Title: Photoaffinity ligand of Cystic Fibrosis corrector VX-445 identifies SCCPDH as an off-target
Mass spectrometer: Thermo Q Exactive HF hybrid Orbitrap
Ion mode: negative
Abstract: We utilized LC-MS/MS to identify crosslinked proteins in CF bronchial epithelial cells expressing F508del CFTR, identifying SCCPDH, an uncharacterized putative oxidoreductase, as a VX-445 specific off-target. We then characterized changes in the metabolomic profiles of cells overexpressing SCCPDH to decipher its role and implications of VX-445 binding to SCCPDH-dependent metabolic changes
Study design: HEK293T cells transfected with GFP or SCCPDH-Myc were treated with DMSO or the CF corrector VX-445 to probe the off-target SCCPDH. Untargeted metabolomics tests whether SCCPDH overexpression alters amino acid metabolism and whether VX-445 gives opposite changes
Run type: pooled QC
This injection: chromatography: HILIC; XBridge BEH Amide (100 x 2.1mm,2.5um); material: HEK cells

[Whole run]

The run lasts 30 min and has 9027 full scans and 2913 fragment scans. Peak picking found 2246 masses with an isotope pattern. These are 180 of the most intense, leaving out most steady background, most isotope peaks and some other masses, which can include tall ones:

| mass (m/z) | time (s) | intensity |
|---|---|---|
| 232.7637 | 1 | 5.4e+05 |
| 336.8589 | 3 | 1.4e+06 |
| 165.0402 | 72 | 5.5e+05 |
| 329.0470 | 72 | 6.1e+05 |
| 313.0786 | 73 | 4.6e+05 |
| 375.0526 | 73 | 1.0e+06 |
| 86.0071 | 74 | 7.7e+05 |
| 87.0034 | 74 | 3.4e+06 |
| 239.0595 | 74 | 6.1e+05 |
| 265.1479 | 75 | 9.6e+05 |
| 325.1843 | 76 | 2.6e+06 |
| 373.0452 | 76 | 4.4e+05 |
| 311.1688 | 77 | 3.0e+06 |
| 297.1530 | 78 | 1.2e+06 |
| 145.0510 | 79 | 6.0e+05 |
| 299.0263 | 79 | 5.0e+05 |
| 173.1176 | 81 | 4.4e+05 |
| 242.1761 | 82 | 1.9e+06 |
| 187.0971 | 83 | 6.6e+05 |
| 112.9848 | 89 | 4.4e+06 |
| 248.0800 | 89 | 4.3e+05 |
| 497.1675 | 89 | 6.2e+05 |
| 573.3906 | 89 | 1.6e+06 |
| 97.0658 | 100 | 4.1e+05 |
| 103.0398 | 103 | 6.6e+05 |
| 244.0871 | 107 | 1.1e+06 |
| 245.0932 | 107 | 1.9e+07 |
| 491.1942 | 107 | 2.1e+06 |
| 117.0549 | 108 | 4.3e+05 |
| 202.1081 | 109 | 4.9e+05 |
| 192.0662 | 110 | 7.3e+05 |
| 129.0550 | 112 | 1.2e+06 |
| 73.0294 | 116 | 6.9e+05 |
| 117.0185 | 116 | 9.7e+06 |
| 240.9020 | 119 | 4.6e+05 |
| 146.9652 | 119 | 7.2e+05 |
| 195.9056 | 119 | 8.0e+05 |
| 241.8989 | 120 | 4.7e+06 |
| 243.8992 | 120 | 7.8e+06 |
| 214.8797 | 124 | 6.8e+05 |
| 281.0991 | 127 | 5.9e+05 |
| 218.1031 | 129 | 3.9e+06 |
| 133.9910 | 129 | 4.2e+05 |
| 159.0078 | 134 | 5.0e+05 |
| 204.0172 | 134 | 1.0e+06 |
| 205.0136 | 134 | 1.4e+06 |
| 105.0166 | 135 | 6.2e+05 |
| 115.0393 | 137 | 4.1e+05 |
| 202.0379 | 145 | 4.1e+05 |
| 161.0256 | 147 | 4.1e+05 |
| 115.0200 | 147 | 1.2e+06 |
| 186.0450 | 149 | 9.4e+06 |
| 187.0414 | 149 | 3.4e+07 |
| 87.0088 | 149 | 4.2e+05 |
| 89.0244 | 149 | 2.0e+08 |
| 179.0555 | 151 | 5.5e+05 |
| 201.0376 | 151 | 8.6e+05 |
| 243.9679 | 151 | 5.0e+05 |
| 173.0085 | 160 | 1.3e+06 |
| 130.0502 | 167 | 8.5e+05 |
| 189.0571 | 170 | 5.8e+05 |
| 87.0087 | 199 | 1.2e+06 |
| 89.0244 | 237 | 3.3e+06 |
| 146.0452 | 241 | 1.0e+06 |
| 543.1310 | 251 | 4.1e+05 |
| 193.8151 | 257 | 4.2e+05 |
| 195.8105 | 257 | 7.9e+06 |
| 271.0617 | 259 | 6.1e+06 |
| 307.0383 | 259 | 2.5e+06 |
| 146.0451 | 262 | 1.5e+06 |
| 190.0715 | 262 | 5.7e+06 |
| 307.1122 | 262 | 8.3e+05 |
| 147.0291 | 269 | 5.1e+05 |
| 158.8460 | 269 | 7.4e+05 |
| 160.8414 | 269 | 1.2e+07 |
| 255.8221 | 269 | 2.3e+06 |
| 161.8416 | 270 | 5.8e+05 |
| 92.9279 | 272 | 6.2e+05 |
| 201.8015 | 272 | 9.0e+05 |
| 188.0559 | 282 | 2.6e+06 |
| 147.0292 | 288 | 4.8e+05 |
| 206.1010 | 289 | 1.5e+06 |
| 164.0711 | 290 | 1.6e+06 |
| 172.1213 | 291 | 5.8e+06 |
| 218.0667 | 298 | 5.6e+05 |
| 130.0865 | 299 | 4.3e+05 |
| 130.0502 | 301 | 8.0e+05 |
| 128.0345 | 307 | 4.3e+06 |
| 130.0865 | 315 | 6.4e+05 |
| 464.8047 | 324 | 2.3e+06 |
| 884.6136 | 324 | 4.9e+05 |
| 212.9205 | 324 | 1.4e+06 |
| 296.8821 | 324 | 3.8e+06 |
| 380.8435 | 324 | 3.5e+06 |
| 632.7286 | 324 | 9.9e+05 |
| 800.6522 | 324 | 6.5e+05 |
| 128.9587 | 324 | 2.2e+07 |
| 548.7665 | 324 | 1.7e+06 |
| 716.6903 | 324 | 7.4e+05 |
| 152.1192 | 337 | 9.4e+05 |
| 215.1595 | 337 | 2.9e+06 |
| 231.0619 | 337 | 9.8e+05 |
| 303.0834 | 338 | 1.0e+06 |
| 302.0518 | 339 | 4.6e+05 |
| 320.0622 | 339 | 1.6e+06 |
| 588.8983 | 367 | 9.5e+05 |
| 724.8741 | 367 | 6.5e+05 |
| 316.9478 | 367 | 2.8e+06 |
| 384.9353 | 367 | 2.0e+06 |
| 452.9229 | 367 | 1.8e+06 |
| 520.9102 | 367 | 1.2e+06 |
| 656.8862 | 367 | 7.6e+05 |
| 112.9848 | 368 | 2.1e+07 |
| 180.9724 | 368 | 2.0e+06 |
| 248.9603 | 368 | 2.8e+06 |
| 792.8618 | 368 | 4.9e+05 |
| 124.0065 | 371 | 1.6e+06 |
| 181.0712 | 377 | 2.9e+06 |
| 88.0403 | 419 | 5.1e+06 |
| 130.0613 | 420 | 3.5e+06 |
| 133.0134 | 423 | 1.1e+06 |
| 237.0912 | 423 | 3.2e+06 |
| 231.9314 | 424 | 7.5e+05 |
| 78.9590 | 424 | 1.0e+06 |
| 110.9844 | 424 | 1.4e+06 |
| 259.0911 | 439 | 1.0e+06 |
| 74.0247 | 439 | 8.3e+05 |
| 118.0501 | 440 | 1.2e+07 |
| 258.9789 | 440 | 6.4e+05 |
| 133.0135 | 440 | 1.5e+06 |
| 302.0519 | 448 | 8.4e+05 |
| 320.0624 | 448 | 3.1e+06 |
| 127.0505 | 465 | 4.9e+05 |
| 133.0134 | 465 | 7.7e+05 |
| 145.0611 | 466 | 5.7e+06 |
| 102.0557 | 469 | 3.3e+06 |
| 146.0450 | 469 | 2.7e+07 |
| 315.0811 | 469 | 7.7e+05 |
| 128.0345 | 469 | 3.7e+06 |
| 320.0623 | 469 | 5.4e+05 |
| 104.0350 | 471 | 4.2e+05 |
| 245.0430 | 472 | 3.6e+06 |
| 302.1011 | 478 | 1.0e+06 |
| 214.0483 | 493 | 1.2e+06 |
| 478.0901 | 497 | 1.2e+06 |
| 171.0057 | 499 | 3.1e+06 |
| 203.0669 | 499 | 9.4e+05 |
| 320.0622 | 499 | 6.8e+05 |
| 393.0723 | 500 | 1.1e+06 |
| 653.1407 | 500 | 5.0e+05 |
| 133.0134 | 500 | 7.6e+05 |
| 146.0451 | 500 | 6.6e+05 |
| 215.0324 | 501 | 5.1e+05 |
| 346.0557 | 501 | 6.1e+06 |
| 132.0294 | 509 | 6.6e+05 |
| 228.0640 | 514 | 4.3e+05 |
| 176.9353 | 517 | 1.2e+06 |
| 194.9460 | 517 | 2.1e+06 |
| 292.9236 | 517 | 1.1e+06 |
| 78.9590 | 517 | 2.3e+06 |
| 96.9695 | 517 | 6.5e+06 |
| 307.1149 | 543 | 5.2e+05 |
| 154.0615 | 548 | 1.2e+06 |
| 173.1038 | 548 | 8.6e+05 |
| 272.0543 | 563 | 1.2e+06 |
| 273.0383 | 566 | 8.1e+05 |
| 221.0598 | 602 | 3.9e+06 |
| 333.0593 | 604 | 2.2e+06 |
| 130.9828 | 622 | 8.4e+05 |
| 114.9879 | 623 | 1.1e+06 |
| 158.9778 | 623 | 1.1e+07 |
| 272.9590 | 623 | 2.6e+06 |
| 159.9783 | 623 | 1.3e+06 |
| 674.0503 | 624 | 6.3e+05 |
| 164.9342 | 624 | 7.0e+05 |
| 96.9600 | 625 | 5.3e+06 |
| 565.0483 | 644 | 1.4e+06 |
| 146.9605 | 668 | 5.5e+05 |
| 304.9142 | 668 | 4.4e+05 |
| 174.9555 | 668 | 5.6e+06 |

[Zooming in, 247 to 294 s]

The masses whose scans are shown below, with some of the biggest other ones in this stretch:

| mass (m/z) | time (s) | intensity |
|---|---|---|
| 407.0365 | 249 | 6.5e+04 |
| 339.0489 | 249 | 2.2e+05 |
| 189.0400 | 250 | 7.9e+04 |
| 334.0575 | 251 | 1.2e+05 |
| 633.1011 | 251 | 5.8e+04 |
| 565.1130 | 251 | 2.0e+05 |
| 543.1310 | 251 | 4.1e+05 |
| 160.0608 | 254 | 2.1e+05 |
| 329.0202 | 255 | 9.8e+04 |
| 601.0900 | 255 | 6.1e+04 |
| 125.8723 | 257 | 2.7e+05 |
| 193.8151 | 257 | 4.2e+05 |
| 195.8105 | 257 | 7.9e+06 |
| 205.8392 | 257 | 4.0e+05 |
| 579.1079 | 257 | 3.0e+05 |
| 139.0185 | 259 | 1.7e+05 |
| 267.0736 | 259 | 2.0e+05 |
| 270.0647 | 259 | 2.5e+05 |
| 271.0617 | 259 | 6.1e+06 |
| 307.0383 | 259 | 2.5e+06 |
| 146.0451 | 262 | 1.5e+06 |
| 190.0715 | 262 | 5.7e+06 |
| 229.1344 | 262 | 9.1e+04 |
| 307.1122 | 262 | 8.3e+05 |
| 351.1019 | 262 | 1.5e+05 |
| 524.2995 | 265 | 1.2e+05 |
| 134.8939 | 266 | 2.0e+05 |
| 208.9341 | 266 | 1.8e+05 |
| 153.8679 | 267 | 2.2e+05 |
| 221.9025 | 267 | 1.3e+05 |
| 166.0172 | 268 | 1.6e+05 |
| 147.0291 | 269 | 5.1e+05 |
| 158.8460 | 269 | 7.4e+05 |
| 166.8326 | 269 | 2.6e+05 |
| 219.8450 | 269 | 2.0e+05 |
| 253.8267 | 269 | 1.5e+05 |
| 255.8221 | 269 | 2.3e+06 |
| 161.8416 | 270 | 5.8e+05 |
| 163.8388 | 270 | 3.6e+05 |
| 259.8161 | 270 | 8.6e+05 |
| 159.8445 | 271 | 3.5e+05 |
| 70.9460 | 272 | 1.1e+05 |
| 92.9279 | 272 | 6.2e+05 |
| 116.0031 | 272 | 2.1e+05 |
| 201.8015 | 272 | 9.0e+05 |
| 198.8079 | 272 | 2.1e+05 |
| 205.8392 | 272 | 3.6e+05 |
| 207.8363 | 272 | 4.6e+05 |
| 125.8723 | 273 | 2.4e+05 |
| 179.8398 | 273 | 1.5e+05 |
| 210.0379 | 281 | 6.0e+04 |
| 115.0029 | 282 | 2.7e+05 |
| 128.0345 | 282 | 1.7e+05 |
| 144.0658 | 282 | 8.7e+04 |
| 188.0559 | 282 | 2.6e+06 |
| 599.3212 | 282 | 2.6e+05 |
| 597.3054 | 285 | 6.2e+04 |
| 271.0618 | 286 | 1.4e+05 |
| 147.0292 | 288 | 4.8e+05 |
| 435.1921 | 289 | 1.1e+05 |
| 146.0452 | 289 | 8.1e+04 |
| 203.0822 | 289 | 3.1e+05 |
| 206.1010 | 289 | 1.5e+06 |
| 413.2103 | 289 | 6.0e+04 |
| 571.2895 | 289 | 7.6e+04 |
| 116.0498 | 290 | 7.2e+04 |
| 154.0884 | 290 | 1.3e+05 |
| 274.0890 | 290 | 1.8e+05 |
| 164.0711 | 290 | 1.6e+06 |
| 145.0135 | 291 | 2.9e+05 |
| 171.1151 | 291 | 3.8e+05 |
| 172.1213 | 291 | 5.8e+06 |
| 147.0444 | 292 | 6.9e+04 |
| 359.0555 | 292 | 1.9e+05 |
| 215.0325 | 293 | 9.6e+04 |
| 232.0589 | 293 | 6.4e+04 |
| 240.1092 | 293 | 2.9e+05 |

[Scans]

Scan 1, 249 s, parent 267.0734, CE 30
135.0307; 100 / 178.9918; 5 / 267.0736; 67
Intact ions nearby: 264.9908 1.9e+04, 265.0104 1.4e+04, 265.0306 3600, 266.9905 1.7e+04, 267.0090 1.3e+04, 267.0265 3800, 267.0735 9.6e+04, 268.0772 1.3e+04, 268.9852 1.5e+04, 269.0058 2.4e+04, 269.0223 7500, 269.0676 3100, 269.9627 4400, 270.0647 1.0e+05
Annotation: Likely formula C10H12N4O5 ([M-H]-, ion C10H11N4O5-). Estimated probability 0.77.
Fragment ions:
- 267.0736 C10H11N4O5- precursor
- 135.0307 C5H3N4O-
Structure candidates for C10H12N4O5 [M-H]-, most likely first:
- Inosine, O=c1nc[nH]c2c1ncn2C1OC(CO)C(O)C1O (0.32)
- Allopurinol riboside, OCC1OC(n2ncc3c(O)ncnc32)C(O)C1O (0.08)
- other (0.60)

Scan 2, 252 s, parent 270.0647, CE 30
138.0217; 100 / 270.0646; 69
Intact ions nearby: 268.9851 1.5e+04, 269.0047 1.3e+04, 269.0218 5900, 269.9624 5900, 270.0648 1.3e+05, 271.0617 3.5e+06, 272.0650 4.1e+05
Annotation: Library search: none. Tentative formulas, best first: C11H13ClN3O3-, score 0.29. Precursor loses C5H8O4 to 138.0217.

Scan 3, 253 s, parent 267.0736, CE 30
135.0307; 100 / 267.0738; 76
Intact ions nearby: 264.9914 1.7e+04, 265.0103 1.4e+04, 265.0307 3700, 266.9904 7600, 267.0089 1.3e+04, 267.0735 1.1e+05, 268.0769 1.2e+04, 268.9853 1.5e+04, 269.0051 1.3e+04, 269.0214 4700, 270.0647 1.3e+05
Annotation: Best ion formula, uncertain: C10H11N4O5-. Estimated probability 0.62.
Fragment ions:
- 267.0738 C10H11N4O5- precursor
- 135.0307 C5H3N4O-
Structure candidates for C10H12N4O5 [M-H]-, most likely first:
- Inosine, O=c1nc[nH]c2c1ncn2C1OC(CO)C(O)C1O (0.46)
- other (0.54)

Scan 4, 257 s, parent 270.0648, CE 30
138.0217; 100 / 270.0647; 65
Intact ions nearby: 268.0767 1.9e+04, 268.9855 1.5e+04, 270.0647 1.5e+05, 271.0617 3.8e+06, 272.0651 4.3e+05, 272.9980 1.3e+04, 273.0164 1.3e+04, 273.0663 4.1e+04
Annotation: C9H12ClF3N3O- fits the precursor's mass; [M-H]- of C9H13ClF3N3O. Structure not assigned.

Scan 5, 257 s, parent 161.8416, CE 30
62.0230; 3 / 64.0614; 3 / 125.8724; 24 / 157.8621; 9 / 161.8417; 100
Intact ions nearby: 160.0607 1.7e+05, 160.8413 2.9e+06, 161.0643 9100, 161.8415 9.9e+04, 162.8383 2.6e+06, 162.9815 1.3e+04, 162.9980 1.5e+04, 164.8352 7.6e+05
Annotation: Likely inorganic or metal-containing ion. Estimated probability 0.65.

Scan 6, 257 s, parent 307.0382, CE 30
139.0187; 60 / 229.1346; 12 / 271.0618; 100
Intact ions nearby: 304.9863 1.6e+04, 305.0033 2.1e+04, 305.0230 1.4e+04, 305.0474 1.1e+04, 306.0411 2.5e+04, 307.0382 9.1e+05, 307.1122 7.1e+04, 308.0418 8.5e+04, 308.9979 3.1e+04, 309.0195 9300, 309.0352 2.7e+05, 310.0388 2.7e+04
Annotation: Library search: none. Tentative formulas, best first: C15H12ClO5-, score 0.17. Precursor loses HCl to 271.0618.

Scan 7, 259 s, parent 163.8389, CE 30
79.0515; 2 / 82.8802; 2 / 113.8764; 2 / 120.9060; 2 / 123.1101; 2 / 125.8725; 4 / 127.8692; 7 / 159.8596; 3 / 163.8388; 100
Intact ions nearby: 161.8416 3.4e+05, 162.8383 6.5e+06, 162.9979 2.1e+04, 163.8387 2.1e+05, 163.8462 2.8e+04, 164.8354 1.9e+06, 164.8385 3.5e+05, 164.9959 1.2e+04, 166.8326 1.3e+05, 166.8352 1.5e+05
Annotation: Likely inorganic or metal-containing ion. Estimated probability 0.80.

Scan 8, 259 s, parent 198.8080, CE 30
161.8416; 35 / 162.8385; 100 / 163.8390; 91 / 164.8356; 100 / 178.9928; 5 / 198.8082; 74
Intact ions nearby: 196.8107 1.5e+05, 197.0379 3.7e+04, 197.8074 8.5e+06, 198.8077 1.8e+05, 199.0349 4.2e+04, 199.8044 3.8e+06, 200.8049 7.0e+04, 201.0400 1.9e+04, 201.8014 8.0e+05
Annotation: Likely inorganic or metal-containing ion. Estimated probability 0.80.

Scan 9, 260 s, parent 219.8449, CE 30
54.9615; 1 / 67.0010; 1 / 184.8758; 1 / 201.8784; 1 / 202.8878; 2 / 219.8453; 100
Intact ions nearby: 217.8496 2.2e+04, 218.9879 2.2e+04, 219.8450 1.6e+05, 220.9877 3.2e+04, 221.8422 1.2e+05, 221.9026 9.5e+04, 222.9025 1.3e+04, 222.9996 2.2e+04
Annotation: Likely inorganic or metal-containing ion. Estimated probability 0.80.

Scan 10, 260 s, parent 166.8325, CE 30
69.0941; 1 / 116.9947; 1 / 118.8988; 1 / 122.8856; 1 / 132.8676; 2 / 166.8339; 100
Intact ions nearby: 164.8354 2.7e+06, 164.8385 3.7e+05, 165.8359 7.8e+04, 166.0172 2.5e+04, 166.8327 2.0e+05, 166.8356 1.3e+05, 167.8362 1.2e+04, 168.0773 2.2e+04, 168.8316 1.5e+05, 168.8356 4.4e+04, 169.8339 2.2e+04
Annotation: Likely inorganic or metal-containing ion. Estimated probability 0.80.

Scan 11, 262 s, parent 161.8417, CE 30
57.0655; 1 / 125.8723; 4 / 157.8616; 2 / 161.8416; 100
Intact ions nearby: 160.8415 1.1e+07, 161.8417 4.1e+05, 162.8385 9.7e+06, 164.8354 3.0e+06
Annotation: Likely inorganic or metal-containing ion. This scan alone may not settle the call. Estimated probability 0.78.

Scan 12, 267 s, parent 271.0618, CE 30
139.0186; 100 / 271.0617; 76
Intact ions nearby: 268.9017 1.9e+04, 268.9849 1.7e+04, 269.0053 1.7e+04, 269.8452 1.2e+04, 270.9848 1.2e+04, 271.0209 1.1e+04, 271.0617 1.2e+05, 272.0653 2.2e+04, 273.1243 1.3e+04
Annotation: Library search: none. Tentative formulas, best first: C15H11O5-, score 0.73. Top candidate: [M-H]- of C15H12O5. Precursor loses C5H8O4 to 139.0186.

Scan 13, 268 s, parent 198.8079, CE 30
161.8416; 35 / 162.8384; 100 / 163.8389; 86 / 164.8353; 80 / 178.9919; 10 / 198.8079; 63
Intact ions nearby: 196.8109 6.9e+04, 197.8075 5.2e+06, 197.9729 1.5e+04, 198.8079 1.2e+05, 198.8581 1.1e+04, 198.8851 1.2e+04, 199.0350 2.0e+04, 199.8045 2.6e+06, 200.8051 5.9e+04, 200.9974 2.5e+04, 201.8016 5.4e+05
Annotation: Likely inorganic or metal-containing ion. Estimated probability 0.80.

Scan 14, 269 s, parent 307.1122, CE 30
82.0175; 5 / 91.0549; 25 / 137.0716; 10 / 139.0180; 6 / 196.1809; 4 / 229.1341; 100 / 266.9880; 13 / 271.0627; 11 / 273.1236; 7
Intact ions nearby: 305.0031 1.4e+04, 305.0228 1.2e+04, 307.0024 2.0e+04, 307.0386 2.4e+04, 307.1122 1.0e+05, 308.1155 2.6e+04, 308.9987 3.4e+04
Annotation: [M-H]- of C15H20N2O3S, probably benzylpenilloic acid, CC1(C)SC(CNC(=O)Cc2ccccc2)NC1C(=O)O. Estimated probability 0.70. Class: Carboxylic acids and derivatives.
Fragment ions:
- 273.1236 C15H17N2O3- loss of H2S
- 229.1341 C14H17N2O- loss of CH2O2S
- 137.0716 C7H9N2O-
- 91.0549 C7H7-
Structure candidates for C15H20N2O3S [M-H]-, most likely first:
- benzylpenilloic acid, CC1(C)SC(CNC(=O)Cc2ccccc2)NC1C(=O)O (0.70)
- other (0.30)

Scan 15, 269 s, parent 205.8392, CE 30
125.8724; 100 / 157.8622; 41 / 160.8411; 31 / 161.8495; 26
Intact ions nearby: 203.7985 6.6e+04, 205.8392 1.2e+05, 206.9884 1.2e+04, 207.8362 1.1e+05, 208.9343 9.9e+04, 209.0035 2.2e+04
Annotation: Likely inorganic or metal-containing ion. Estimated probability 0.80.

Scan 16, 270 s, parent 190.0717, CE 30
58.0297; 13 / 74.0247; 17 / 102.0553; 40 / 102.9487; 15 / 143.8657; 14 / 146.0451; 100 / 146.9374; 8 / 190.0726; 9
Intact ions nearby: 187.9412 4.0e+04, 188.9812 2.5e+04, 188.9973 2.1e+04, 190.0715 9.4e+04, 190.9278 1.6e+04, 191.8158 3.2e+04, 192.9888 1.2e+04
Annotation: [M-H]- of C7H13NO5; best candidate, uncertain: N-lactoylthreonine, CC(O)C(=O)NC(C(=O)O)C(C)O. Estimated probability 0.65. Class: Carboxylic acids and derivatives.
Fragment ions:
- 190.0726 C7H12NO5- precursor
- 146.0451 C5H8NO4- loss of C2H4O
- 102.0553 C4H8NO2- loss of C3H4O3
- 74.0247 C2H4NO2-
- 58.0297 C2H4NO-
Structure candidates for C7H13NO5 [M-H]-, most likely first:
- N-lactoylthreonine, CC(O)C(=O)NC(C(=O)O)C(C)O (0.65)
- other (0.35)

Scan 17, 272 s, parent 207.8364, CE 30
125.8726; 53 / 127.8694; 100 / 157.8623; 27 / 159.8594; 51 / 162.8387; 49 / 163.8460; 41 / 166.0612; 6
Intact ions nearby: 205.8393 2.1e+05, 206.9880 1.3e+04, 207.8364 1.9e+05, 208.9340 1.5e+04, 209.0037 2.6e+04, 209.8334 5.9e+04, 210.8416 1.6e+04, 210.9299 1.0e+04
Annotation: Likely inorganic or metal-containing ion. Estimated probability 0.80.

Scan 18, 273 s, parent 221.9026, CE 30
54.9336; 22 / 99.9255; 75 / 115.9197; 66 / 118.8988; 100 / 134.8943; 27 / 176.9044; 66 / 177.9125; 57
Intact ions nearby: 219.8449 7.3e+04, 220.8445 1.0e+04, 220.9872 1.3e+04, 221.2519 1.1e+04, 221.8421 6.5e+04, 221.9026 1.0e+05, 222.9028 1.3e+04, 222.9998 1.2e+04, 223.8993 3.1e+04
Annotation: Likely inorganic or metal-containing ion. Estimated probability 0.80.

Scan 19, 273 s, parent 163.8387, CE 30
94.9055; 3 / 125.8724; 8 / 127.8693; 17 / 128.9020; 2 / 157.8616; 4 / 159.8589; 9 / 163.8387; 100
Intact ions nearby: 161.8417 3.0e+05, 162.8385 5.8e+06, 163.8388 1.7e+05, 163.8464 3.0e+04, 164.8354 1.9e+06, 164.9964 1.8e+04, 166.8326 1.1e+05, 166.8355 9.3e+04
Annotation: Likely inorganic or metal-containing ion. Estimated probability 0.80.

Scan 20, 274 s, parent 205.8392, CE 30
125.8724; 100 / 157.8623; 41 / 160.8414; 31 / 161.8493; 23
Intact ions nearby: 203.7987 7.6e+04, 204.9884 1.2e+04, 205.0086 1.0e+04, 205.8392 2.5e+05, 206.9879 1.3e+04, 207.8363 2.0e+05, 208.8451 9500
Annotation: Likely inorganic or metal-containing ion. Estimated probability 0.80.

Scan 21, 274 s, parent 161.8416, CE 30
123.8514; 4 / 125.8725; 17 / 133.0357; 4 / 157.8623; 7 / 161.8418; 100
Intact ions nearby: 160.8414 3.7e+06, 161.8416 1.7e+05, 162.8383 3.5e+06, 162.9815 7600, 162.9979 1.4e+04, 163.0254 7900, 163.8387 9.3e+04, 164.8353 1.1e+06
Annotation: Likely inorganic or metal-containing ion. Estimated probability 0.65.

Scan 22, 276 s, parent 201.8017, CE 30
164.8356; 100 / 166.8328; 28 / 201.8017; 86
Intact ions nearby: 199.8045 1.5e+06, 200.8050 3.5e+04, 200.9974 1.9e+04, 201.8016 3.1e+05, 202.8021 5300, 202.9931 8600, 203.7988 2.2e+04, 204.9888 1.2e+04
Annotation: Likely inorganic or metal-containing ion. Estimated probability 0.65.

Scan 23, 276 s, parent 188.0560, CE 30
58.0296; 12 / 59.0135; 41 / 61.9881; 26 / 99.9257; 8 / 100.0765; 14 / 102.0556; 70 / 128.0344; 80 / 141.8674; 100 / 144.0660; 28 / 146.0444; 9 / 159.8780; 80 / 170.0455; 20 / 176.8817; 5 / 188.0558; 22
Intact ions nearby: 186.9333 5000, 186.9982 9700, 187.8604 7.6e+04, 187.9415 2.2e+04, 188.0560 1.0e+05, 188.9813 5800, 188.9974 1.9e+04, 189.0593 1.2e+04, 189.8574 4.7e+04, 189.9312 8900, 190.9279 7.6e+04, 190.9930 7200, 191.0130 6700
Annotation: Ion formula C7H10NO5-; adduct and structure open. Estimated probability 0.92.
Fragment ions:
- 188.0558 C7H10NO5- precursor
- 170.0455 C7H8NO4- loss of H2O
- 146.0444 C5H8NO4- loss of C2H2O
- 144.0660 C6H10NO3- loss of CO2
- 128.0344 C5H6NO3- loss of C2H4O2
- 102.0556 C4H8NO2- loss of C3H2O3
- 100.0765 C5H10NO- loss of C2O4
- 59.0135 C2H3O2-
- 58.0296 C2H4NO-

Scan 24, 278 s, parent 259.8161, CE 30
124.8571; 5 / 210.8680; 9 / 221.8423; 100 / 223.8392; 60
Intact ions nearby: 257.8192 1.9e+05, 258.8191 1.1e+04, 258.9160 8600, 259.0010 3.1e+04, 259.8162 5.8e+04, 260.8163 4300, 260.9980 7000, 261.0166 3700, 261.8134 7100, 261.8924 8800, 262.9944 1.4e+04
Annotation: Likely inorganic or metal-containing ion. Estimated probability 0.65.

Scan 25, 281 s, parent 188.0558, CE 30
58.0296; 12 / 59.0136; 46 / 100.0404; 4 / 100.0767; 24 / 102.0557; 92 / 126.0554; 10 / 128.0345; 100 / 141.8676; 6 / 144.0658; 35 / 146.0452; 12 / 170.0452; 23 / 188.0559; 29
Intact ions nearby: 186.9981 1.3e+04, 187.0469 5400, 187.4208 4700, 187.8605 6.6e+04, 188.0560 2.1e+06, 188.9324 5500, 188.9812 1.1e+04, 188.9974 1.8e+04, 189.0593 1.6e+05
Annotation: [M-H]- of N-acetyl-dl-glutamic acid (C7H11NO5); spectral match. CC(=O)NC(CCC(=O)O)C(=O)O. Belongs to Organic acids and derivatives / Carboxylic acids and derivatives.
Fragment ions:
- 188.0559 C7H10NO5- precursor
- 170.0452 C7H8NO4- loss of H2O
- 146.0452 C5H8NO4- loss of C2H2O
- 144.0658 C6H10NO3- loss of CO2
- 128.0345 C5H6NO3- loss of C2H4O2
- 126.0554 C6H8NO2- loss of CH2O3
- 102.0557 C4H8NO2- loss of C3H2O3
- 100.0767 C5H10NO- loss of C2O4
- 100.0404 C4H6NO2- loss of C3H4O3
- 59.0136 C2H3O2- acetate or sugar cross-ring ion
- 58.0296 C2H4NO-

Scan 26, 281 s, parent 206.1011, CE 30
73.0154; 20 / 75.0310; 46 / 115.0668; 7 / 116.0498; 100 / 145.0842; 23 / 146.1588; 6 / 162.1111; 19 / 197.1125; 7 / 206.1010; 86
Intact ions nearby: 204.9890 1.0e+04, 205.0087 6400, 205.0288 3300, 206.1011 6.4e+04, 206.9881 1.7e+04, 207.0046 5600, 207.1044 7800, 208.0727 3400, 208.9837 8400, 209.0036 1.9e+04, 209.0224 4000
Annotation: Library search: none. Tentative formulas, best first: C8H16NO5-, score 0.44. Precursor loses CO2 to 162.1111.

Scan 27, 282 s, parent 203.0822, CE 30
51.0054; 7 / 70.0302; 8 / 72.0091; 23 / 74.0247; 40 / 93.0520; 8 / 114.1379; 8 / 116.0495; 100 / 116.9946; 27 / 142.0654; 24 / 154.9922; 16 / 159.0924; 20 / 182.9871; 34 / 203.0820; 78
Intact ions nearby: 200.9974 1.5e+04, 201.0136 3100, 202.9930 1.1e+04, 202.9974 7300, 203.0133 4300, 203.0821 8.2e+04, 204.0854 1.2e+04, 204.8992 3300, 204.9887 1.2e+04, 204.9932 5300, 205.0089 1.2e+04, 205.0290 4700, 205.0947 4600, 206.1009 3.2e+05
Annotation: [M-H]- of C11H12N2O2; best candidate, uncertain: Tryptophan, NC(Cc1c[nH]c2ccccc12)C(=O)O. Estimated probability 0.58.
Fragment ions:
- 203.0820 C11H11N2O2- precursor
- 159.0924 C10H11N2- loss of CO2
- 142.0654 C10H8N- loss of CH3NO2
- 116.0495 C8H6N- loss of C3H5NO2
- 74.0247 C2H4NO2-
- 72.0091 C2H2NO2-
- 70.0302 C3H4NO-
Structure candidates for C11H12N2O2 [M-H]-, most likely first:
- Tryptophan, NC(Cc1c[nH]c2ccccc12)C(=O)O (0.58)
- other (0.42)

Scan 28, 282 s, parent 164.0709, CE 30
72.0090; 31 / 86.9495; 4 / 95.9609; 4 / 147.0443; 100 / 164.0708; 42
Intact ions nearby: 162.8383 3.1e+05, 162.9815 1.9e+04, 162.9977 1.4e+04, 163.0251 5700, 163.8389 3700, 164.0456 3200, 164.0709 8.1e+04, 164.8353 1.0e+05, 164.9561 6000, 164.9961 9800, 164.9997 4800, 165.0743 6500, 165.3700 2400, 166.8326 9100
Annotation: Likely formula C9H11NO2 ([M-H]-, ion C9H10NO2-). Estimated probability 0.80.
Fragment ions:
- 164.0708 C9H10NO2- precursor
- 147.0443 C9H7O2- loss of NH3
- 72.0090 C2H2NO2- loss of C7H8

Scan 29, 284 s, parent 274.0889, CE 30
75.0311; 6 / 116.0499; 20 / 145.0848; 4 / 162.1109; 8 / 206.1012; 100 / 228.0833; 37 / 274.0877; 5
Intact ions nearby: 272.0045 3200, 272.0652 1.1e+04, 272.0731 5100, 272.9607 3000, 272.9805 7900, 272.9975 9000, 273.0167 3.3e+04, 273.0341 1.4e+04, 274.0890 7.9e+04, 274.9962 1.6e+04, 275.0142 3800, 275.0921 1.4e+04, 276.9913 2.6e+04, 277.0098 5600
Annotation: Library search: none. Tentative formulas, best first: C15H16NO2S-, score 0.35. Precursor loses CH2O2 to 228.0833.

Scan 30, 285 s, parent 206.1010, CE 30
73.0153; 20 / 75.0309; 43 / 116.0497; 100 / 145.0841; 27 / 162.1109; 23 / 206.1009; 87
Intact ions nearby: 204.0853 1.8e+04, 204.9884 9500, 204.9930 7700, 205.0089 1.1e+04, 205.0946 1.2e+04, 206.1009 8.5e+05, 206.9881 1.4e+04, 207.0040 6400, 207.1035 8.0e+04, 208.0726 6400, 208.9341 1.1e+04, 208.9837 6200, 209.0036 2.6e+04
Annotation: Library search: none. Tentative formulas, best first: C8H16NO5-, score 0.60. Top candidate: [M-H]- of C8H17NO5. Precursor loses CO2 to 162.1109.

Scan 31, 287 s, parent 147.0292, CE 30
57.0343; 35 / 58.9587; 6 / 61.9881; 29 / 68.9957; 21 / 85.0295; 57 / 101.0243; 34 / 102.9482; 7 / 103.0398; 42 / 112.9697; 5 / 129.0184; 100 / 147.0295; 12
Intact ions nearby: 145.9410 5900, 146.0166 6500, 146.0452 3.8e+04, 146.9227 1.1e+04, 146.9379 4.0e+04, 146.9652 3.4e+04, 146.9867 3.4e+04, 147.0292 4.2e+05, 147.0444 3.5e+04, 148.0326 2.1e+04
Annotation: Ion formula C5H7O5-; adduct and structure open. Estimated probability 0.92. Class: Hydroxy acids and derivatives.
Fragment ions:
- 147.0295 C5H7O5- precursor
- 129.0184 C5H5O4- loss of H2O
- 103.0398 C4H7O3- loss of CO2
- 101.0243 C4H5O3- loss of CH2O2
- 85.0295 C4H5O2- loss of CH2O3
- 57.0343 C3H5O- loss of C2H2O4

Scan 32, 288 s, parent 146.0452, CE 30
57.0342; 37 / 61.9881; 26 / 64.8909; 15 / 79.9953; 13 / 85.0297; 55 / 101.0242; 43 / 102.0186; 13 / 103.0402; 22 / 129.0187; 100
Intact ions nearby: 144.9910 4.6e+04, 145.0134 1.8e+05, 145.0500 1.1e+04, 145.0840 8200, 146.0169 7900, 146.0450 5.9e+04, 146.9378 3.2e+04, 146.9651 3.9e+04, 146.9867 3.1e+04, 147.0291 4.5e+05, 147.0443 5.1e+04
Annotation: Ion formula C5H8NO4-; adduct and structure open. Estimated probability 1.00.
Fragment ions:
- 129.0187 C5H5O4- loss of NH3
- 103.0402 C4H7O3- loss of HNCO
- 102.0186 C3H4NO3- loss of C2H4O
- 101.0242 C4H5O3- loss of CH3NO
- 85.0297 C4H5O2- loss of CH3NO2
- 57.0342 C3H5O- loss of C2H3NO3

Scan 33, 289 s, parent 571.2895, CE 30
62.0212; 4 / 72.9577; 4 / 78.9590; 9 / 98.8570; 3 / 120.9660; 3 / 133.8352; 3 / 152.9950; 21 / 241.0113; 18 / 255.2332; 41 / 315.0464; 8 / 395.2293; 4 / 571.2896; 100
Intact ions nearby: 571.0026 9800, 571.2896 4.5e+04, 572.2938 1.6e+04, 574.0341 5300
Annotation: Lipid: LPI 16:0 (C25H49O12P, [M-H]-).
Fragment ions:
- 571.2896 C25H48O12P- precursor
- 395.2293 C18H35O9-
- 315.0464 C9H16O10P-
- 255.2332 C16H31O2-
- 152.9950 C3H6O5P-
- 78.9590 O3P-

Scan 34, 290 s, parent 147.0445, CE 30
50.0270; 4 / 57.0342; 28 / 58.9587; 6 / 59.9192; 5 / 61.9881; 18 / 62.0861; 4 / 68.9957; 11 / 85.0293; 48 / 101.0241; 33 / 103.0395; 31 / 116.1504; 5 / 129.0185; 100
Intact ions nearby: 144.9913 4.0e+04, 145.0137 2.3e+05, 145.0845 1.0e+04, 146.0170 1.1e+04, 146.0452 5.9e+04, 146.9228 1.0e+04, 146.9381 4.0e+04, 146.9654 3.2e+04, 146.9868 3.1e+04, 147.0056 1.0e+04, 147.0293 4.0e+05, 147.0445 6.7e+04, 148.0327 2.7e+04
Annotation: Elutes with scan 28, whose fragments include this mass, so it may be a piece formed before the scan. Without that clue: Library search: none. No formula scored well. The spectrum may be mixed.

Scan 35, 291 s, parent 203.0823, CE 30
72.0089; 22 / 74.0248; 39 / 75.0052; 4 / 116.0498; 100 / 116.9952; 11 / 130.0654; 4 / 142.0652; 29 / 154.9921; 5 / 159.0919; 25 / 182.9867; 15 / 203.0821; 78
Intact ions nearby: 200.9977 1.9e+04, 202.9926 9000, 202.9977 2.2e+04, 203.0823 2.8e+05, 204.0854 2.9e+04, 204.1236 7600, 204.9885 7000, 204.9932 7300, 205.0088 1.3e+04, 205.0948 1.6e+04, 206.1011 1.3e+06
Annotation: Putatively Tryptophan (C11H12N2O2, [M-H]-): NC(Cc1c[nH]c2ccccc12)C(=O)O. Belongs to Organoheterocyclic compounds > Indoles and derivatives.
Fragment ions:
- 203.0821 C11H11N2O2- precursor
- 159.0919 C10H11N2- loss of CO2
- 142.0652 C10H8N- loss of CH3NO2
- 130.0654 C9H8N- loss of C2H3NO2
- 116.0498 C8H6N- loss of C3H5NO2
- 74.0248 C2H4NO2- glycinate
- 72.0089 C2H2NO2-

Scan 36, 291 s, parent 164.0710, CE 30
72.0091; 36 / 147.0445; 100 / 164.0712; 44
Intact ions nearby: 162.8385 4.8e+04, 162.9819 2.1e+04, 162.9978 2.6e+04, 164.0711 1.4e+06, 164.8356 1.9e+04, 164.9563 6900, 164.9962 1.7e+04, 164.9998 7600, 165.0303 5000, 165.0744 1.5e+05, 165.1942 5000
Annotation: Best structure, with high confidence: Phenylalanine, NC(Cc1ccccc1)C(=O)O (C9H11NO2, [M-H]-). Estimated probability 0.97. Class: Carboxylic acids and derivatives.
Fragment ions:
- 164.0712 C9H10NO2- precursor
- 147.0445 C9H7O2- loss of NH3
- 72.0091 C2H2NO2- loss of C7H8
Structure candidates for C9H11NO2 [M-H]-, most likely first:
- Phenylalanine, NC(Cc1ccccc1)C(=O)O (0.97)
- other (0.03)

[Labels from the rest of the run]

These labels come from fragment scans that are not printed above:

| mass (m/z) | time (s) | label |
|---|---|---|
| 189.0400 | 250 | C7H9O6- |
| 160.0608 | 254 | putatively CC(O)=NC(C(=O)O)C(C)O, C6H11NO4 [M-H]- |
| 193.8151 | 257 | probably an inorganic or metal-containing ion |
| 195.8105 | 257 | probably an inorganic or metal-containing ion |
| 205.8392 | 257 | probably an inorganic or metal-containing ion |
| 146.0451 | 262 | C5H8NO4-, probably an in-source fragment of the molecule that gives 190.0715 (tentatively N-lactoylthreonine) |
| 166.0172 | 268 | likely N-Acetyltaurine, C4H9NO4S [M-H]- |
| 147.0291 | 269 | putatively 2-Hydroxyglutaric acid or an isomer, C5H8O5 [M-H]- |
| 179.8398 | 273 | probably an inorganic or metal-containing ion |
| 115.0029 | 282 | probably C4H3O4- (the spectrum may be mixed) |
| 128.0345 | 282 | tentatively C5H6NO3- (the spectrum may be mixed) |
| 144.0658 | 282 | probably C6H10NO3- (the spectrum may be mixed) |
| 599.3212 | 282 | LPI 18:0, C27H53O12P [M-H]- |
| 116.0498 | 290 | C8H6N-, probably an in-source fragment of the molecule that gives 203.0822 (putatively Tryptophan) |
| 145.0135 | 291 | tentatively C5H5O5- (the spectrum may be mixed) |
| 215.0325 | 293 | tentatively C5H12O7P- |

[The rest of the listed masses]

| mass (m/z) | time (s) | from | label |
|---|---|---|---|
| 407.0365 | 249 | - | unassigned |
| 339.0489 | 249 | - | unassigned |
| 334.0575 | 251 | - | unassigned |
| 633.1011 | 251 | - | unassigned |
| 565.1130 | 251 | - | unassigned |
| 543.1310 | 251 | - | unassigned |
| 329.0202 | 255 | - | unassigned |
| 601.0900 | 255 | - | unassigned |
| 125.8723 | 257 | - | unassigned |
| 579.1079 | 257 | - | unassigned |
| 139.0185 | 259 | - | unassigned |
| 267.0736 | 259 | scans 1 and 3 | probably C10H12N4O5 [M-H]- |
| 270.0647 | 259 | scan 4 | probably C9H13ClF3N3O [M-H]- |
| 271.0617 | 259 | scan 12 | unassigned |
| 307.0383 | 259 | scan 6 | unassigned |
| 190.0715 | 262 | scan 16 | tentatively N-lactoylthreonine, C7H13NO5 [M-H]- |
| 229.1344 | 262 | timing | probably an in-source fragment of the molecule that gives 307.1122 (likely benzylpenilloic acid) |
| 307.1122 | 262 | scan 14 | likely benzylpenilloic acid, C15H20N2O3S [M-H]- |
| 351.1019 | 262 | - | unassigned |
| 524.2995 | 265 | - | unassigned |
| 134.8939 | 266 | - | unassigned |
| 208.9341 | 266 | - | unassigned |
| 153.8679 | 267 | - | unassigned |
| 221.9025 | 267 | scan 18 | probably an inorganic or metal-containing ion |
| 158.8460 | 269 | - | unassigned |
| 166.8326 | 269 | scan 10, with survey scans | probably an isotope peak of 164.8354 |
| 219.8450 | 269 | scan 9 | probably an inorganic or metal-containing ion |
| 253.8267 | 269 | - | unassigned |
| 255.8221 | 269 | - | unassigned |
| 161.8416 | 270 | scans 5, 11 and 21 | probably an inorganic or metal-containing ion |
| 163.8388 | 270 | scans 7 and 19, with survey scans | probably an isotope peak of 161.8416 |
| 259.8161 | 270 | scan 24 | probably an inorganic or metal-containing ion |
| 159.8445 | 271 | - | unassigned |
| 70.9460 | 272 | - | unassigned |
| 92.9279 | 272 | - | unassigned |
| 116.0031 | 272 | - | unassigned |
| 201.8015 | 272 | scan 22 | probably an inorganic or metal-containing ion |
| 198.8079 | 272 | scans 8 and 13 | probably an inorganic or metal-containing ion |
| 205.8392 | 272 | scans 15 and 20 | probably an inorganic or metal-containing ion |
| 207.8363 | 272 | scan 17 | probably an inorganic or metal-containing ion |
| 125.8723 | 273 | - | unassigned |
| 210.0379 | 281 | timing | probably [M+Na-2H]- of the molecule that gives 188.0559 (putatively N-acetyl-dl-glutamic acid) |
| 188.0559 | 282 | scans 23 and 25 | putatively N-acetyl-dl-glutamic acid, C7H11NO5 [M-H]- |
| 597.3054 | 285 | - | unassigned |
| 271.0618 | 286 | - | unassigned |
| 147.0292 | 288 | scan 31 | C5H7O5- |
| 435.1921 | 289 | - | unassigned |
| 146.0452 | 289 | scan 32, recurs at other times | C5H8NO4- (perhaps background, or a peak's tail) |
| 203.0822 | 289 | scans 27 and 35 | putatively Tryptophan, C11H12N2O2 [M-H]- |
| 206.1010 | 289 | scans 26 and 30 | unassigned |
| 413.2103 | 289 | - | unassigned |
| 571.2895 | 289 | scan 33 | LPI 16:0, C25H49O12P [M-H]- |
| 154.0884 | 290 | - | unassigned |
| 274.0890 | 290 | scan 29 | unassigned |
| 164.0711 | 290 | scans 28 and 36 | Phenylalanine, C9H11NO2 [M-H]- |
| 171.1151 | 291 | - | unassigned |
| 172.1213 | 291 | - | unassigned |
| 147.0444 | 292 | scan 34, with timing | probably an in-source fragment of the molecule that gives 164.0711 (Phenylalanine) |
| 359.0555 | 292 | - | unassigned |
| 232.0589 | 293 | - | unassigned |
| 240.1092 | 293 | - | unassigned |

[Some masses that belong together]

- At 262 s, 2 masses probably come from one molecule, likely benzylpenilloic acid (C15H20N2O3S): 307.1122 [M-H]- and 229.1344 fragment.
- At 262 s, 2 masses probably come from one molecule, tentatively N-lactoylthreonine (C7H13NO5): 190.0715 [M-H]- and 146.0451 fragment.
- At 282 s, 2 masses probably come from one molecule, putatively N-acetyl-dl-glutamic acid (C7H11NO5): 188.0559 [M-H]- and 210.0379 [M+Na-2H]-.
- At 289 s, 2 masses probably come from one molecule, putatively Tryptophan (C11H12N2O2): 203.0822 [M-H]- and 116.0498 fragment.
- At 290 s, 2 masses probably come from one molecule, Phenylalanine (C9H11NO2): 164.0711 [M-H]- and 147.0444 fragment.